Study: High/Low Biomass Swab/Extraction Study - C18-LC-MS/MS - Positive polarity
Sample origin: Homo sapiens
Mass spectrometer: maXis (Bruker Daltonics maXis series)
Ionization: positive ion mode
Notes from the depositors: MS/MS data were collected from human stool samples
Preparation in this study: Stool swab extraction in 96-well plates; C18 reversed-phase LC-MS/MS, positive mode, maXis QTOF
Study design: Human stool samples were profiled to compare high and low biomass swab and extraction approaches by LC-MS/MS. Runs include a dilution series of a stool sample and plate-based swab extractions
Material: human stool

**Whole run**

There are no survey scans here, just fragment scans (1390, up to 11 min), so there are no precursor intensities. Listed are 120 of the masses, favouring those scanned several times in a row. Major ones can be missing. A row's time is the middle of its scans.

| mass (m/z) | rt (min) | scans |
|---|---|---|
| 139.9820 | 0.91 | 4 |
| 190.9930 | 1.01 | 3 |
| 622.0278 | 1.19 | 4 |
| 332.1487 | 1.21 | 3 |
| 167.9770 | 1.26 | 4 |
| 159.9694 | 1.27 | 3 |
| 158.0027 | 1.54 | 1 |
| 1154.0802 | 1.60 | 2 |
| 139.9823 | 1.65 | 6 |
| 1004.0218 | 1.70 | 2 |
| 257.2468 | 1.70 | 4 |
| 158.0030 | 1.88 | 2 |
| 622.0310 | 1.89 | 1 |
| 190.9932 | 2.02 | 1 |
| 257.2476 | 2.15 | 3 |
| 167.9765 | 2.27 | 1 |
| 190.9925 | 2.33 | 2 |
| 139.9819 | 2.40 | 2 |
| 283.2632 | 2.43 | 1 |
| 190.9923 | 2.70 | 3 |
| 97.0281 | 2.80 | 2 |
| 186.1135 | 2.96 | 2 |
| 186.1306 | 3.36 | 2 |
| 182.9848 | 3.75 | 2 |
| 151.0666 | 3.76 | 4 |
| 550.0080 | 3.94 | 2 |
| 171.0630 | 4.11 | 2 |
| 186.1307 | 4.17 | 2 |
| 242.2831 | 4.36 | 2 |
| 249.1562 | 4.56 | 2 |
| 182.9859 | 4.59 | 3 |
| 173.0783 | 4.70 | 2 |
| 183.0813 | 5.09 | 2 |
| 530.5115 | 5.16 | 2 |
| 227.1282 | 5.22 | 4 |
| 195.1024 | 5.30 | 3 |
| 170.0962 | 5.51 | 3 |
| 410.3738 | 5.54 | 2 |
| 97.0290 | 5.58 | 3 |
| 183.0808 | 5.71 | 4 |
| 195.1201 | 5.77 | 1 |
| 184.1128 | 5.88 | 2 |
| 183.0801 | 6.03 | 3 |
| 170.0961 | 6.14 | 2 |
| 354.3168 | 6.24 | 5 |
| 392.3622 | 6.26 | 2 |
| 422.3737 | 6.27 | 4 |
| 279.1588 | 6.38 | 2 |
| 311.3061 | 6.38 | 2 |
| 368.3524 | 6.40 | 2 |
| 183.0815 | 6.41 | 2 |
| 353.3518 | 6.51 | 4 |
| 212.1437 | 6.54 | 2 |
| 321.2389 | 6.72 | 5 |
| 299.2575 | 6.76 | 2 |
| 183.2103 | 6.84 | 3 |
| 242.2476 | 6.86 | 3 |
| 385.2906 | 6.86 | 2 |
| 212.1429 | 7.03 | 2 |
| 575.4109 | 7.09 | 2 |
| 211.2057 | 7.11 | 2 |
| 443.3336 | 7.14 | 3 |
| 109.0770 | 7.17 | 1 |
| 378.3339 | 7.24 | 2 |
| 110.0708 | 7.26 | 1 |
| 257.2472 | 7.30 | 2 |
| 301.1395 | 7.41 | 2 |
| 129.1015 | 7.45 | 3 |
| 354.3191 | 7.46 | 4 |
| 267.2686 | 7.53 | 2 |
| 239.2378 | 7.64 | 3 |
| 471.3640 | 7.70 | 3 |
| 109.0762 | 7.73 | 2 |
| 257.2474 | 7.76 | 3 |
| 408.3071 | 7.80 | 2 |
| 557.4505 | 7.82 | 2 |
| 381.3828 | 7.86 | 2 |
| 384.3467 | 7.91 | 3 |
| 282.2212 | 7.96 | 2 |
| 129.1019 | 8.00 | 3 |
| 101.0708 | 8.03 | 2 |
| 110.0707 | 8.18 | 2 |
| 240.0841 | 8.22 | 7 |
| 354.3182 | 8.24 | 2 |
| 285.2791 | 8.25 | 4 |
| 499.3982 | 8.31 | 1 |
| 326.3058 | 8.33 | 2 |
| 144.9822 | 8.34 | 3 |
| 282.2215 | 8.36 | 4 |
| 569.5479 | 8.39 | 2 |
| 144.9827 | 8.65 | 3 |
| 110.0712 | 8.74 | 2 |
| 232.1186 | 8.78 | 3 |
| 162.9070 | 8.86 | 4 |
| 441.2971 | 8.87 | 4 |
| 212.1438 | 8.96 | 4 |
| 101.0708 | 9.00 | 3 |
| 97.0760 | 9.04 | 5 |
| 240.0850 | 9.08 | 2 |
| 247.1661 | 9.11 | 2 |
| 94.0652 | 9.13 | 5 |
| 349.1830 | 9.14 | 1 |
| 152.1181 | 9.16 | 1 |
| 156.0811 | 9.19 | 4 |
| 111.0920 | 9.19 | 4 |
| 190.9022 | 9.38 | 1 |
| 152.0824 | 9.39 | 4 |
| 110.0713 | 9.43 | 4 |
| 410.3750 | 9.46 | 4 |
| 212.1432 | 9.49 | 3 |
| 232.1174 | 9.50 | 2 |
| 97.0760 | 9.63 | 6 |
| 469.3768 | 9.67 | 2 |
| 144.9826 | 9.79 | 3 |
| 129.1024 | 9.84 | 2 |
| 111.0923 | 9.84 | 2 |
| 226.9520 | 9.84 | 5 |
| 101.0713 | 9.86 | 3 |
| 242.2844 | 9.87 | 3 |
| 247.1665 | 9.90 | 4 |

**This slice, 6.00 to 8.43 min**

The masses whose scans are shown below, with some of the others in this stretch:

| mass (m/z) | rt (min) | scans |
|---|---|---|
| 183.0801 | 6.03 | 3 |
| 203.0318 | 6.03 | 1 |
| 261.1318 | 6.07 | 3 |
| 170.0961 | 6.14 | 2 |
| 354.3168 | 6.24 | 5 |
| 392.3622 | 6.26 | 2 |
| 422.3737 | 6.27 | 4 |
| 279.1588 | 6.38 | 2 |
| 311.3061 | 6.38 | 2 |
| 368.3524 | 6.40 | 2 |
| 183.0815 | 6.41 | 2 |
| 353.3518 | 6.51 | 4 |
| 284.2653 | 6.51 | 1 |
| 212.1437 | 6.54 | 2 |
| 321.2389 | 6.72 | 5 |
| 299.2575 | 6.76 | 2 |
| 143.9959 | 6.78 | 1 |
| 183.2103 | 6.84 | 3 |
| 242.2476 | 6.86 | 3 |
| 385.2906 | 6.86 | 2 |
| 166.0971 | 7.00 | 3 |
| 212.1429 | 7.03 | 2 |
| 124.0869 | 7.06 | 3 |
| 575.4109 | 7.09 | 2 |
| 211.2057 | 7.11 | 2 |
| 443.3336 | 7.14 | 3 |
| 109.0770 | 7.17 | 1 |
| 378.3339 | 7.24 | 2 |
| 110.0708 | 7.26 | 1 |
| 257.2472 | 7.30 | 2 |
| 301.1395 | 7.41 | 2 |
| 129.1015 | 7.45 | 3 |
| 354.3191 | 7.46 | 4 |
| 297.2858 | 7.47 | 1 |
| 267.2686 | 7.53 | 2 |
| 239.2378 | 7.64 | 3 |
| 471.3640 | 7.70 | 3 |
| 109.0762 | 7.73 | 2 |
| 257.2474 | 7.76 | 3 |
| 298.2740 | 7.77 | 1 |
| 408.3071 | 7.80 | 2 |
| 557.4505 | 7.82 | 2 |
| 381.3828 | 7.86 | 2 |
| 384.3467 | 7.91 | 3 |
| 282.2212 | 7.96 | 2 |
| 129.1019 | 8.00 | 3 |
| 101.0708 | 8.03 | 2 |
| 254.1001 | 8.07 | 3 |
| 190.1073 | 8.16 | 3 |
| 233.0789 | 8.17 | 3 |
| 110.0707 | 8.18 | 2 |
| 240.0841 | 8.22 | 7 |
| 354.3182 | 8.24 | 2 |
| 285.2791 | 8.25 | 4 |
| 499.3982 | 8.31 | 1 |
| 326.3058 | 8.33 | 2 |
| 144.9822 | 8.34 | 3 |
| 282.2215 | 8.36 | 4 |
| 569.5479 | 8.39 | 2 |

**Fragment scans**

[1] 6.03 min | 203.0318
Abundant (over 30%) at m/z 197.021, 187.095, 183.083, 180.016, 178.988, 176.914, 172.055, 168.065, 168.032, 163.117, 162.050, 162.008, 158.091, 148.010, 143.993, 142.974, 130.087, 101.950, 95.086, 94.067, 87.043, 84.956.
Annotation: No confident match or formula.

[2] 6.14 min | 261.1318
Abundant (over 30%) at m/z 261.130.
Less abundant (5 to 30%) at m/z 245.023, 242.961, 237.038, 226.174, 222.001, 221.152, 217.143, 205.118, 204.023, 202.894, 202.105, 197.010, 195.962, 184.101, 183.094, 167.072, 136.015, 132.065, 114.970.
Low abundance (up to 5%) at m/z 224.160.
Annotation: Precursor loses CO2 to 217.143.

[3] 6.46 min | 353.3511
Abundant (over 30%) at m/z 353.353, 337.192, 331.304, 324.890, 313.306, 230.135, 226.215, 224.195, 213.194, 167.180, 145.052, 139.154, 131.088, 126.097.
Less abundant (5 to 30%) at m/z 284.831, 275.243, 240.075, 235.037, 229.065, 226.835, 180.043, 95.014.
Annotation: Low-mass fragments fit 167.180 C12H23+.

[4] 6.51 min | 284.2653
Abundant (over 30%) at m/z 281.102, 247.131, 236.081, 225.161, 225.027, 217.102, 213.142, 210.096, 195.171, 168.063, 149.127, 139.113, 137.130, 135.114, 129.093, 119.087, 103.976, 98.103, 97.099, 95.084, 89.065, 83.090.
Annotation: Unassigned.

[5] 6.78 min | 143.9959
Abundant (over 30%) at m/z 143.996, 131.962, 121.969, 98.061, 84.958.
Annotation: Likely inorganic or metal-containing ion. This scan alone may not settle the call.

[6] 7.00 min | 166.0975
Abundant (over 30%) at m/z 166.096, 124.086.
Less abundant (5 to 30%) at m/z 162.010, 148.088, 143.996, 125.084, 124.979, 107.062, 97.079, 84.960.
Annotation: Ion C8H12N3O+, likely [M+H]+ of C8H11N3O; structure open.
Annotated peaks: 166.096 = C8H12N3O+ (precursor); 148.088 = C8H10N3+ (loss of H2O); 124.086 = C6H10N3+ (loss of C2H2O); 107.062 = C6H7N2+ (loss of C2H5NO)

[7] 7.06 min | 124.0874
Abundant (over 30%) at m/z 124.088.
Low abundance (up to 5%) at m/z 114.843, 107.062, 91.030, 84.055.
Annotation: Ion C6H10N3+, likely [M+H]+ of C6H9N3; structure open.
Annotated peaks: 124.088 = C6H10N3+ (precursor); 107.062 = C6H7N2+ (loss of NH3); 84.055 = C3H6N3+ (loss of C3H4)
Possible structures for C6H9N3 [M+H]+ (probability): 25% benzene-1,3,5-triamine, Nc1cc(N)cc(N)c1; 8% benzene-1,2,4-triamine, Nc1ccc(N)c(N)c1; 67% something else

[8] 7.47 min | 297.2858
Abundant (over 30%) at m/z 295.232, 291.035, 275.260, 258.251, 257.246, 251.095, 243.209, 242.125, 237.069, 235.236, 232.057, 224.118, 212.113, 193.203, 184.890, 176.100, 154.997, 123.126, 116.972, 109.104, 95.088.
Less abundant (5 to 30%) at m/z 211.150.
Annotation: Unassigned.

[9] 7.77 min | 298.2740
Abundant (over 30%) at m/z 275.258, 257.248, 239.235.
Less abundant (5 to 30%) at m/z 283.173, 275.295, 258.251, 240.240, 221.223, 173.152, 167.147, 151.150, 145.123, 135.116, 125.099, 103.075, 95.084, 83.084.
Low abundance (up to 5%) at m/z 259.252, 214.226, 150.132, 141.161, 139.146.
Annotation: Composition C18H36NO2+; not identified further.
Annotated peaks: 257.248 = C16H33O2+ (loss of C2H3N); 239.235 = C16H31O+ (loss of C2H5NO); 173.152 = C10H21O2+; 151.150 = C11H19+; 145.123 = C8H17O2+; 135.116 = C10H15+; 103.075 = C5H11O2+; 95.084 = C7H11+; 83.084 = C6H11+

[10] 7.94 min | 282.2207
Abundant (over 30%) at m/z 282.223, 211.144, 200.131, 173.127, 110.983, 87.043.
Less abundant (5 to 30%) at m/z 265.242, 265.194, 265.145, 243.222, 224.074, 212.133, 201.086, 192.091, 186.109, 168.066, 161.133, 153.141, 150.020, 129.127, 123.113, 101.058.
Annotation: Precursor loses NH3 to 265.194. Low-mass fragments fit 161.133 C12H17+.

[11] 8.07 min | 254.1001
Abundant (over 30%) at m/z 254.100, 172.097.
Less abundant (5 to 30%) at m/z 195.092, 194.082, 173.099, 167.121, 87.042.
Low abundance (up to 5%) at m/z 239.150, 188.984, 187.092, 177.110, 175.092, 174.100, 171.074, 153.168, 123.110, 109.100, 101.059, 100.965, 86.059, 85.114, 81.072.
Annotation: Ion C10H17NNaO5+, likely [M+Na]+ of C10H17NO5; structure open. This scan alone may not settle the call.
Annotated peaks: 254.100 = C10H17NNaO5+ (precursor); 194.082 = C10H12NO3+; 172.097 = C8H14NO3+ (loss of C2H3NaO2); 101.059 = C5H9O2+; 86.059 = C4H8NO+
Possible structures for C10H17NO5 [M+Na]+ (probability): 42% 2-[acetyl(2-acetyloxyethyl)amino]ethyl acetate, CC(=O)OCCN(CCOC(C)=O)C(C)=O; 58% something else

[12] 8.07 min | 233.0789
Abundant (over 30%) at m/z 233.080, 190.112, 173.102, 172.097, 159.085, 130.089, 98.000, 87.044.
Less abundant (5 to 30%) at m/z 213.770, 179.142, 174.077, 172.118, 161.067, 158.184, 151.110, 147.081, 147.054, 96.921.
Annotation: Low-mass fragments fit 87.044 C4H7O2+.

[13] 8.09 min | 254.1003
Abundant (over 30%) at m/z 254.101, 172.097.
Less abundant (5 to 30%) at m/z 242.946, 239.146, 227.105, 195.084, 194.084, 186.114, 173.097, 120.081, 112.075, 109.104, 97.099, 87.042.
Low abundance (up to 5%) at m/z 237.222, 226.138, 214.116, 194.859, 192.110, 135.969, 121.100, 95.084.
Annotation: Ion formula probably C10H17NNaO5+.
Annotated peaks: 254.101 = C10H17NNaO5+ (precursor); 186.114 = C9H16NO3+ (loss of CHNaO2); 172.097 = C8H14NO3+ (loss of C2H3NaO2); 120.081 = C8H10N+; 112.075 = C6H10NO+
Possible structures for C10H17NO5 [M+Na]+ (probability): 38% 2-[acetyl(2-acetyloxyethyl)amino]ethyl acetate, CC(=O)OCCN(CCOC(C)=O)C(C)=O; 62% something else

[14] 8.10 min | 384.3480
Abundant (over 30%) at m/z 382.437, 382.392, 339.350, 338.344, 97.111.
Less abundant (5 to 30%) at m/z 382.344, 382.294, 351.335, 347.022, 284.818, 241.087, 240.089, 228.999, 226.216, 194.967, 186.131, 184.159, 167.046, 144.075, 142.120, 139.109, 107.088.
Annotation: Composition C23H46NO3+; not identified further. Some main peaks are unassigned, so the spectrum may be mixed.

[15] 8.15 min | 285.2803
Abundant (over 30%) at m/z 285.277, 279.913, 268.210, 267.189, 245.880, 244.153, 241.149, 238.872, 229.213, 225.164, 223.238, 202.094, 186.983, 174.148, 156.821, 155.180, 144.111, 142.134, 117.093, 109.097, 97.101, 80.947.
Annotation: Ion formula probably C18H37O2+. This scan alone may not settle the call. Some main peaks are unassigned, so the spectrum may be mixed.

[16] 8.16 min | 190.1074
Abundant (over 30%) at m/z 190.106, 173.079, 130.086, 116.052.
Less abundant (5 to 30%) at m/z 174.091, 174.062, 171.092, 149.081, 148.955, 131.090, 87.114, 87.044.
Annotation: Ion formula probably C8H16NO4+.
Annotated peaks: 190.106 = C8H16NO4+ (precursor); 173.079 = C8H13O4+ (loss of NH3); 149.081 = C6H13O4+ (loss of C2H3N); 130.086 = C6H12NO2+ (loss of C2H4O2); 87.044 = C4H7O2+

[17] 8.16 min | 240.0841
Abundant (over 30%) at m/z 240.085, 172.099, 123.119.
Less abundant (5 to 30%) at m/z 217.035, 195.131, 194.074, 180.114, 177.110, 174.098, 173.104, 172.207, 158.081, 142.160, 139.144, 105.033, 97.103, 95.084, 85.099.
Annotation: Not annotated.

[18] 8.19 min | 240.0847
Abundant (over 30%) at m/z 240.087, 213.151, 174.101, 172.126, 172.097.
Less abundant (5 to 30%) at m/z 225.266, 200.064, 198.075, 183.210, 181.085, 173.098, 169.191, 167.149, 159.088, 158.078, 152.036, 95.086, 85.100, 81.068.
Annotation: Precursor loses C2H2O to 198.075. Low-mass fragments fit 95.086 C7H11+, 85.100 C6H13+.

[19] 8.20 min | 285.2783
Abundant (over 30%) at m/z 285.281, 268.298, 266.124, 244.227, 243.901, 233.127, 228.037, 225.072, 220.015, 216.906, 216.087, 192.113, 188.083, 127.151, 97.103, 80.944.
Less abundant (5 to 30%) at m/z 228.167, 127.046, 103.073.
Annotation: Ion formula probably C18H37O2+. This scan alone may not settle the call. Some main peaks are unassigned, so the spectrum may be mixed.

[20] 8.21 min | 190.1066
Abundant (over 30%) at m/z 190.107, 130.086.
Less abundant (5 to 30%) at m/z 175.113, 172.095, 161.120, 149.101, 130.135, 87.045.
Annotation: Ion formula probably C8H16NO4+.

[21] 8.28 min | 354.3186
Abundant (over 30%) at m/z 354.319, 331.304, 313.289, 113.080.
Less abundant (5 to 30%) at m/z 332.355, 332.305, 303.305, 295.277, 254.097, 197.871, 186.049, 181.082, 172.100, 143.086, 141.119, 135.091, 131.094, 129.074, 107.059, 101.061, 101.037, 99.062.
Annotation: Low-mass fragments fit 143.086 C11H11+, 101.061 C5H9O2+.

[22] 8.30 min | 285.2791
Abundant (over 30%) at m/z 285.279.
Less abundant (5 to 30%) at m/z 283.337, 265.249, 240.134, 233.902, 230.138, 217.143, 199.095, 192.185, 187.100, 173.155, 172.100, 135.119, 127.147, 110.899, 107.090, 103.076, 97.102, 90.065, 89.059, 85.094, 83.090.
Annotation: Ion formula probably C18H37O2+.

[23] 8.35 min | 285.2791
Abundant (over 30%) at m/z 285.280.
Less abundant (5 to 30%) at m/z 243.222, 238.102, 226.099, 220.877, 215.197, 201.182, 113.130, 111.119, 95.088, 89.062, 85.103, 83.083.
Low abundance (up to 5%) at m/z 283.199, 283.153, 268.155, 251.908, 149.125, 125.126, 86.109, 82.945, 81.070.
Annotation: Ion formula probably C18H37O2+.

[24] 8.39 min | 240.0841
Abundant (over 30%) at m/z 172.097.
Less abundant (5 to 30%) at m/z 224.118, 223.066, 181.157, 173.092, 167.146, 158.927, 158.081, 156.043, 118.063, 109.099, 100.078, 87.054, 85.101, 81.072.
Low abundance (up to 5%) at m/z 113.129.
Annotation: Low-mass fragments fit 87.054 C3H7N2O+, 85.101 C6H13+.

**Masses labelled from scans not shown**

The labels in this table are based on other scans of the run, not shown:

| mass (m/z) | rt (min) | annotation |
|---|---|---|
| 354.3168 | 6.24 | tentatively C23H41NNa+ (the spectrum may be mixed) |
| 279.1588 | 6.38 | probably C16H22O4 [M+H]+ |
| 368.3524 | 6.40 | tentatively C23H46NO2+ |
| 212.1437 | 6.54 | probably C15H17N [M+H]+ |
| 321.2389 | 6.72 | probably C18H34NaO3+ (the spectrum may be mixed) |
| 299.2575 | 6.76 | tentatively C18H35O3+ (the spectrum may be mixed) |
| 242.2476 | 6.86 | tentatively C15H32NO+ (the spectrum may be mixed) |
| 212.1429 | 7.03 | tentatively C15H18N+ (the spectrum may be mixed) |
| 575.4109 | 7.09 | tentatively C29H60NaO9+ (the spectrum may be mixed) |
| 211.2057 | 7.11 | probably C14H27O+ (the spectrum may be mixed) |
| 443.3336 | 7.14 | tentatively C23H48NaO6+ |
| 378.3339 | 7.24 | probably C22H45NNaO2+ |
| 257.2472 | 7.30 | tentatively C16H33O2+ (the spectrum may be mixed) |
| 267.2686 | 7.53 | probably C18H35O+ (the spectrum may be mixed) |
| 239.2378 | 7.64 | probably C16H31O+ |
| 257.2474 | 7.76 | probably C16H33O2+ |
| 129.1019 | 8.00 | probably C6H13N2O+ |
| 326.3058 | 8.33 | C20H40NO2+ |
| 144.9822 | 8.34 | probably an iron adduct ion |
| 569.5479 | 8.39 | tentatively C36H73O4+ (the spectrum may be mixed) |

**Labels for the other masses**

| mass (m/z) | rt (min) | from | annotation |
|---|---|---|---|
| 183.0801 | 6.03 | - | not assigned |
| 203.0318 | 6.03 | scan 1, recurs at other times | not assigned (perhaps background, or a peak's tail) |
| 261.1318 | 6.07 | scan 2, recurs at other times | not assigned (perhaps background, or a peak's tail) |
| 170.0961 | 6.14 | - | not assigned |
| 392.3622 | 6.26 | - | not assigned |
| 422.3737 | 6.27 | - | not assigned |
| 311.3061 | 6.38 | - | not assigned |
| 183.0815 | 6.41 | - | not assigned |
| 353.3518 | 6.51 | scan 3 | not assigned |
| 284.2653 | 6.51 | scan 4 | not assigned |
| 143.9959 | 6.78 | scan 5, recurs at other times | probably an inorganic or metal-containing ion (perhaps background, or a peak's tail) |
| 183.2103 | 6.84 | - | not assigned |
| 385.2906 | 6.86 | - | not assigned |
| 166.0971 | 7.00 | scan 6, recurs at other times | probably C8H11N3O [M+H]+ (perhaps background, or a peak's tail) |
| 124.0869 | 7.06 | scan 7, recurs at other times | probably C6H9N3 [M+H]+ (perhaps background, or a peak's tail) |
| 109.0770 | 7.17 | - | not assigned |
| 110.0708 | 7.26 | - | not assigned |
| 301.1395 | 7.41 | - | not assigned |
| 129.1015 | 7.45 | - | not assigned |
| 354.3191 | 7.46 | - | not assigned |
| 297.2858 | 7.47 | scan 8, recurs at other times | not assigned (perhaps background, or a peak's tail) |
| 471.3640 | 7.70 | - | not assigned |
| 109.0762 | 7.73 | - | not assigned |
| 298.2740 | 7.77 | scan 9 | C18H36NO2+ |
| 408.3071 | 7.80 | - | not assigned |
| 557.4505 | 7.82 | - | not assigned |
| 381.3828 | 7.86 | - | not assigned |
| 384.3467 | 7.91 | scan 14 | probably C23H46NO3+ (the spectrum may be mixed) |
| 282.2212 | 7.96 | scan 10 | not assigned |
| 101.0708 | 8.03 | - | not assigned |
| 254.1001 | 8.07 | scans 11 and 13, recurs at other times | probably C10H17NO5 [M+Na]+ (perhaps background, or a peak's tail) |
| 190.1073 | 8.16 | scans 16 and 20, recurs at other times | tentatively C8H16NO4+ (perhaps background, or a peak's tail) |
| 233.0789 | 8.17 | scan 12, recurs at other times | not assigned (perhaps background, or a peak's tail) |
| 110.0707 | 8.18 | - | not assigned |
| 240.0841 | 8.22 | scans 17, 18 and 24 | not assigned |
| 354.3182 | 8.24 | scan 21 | not assigned |
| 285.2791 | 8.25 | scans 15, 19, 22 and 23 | tentatively C18H37O2+ (the spectrum may be mixed) |
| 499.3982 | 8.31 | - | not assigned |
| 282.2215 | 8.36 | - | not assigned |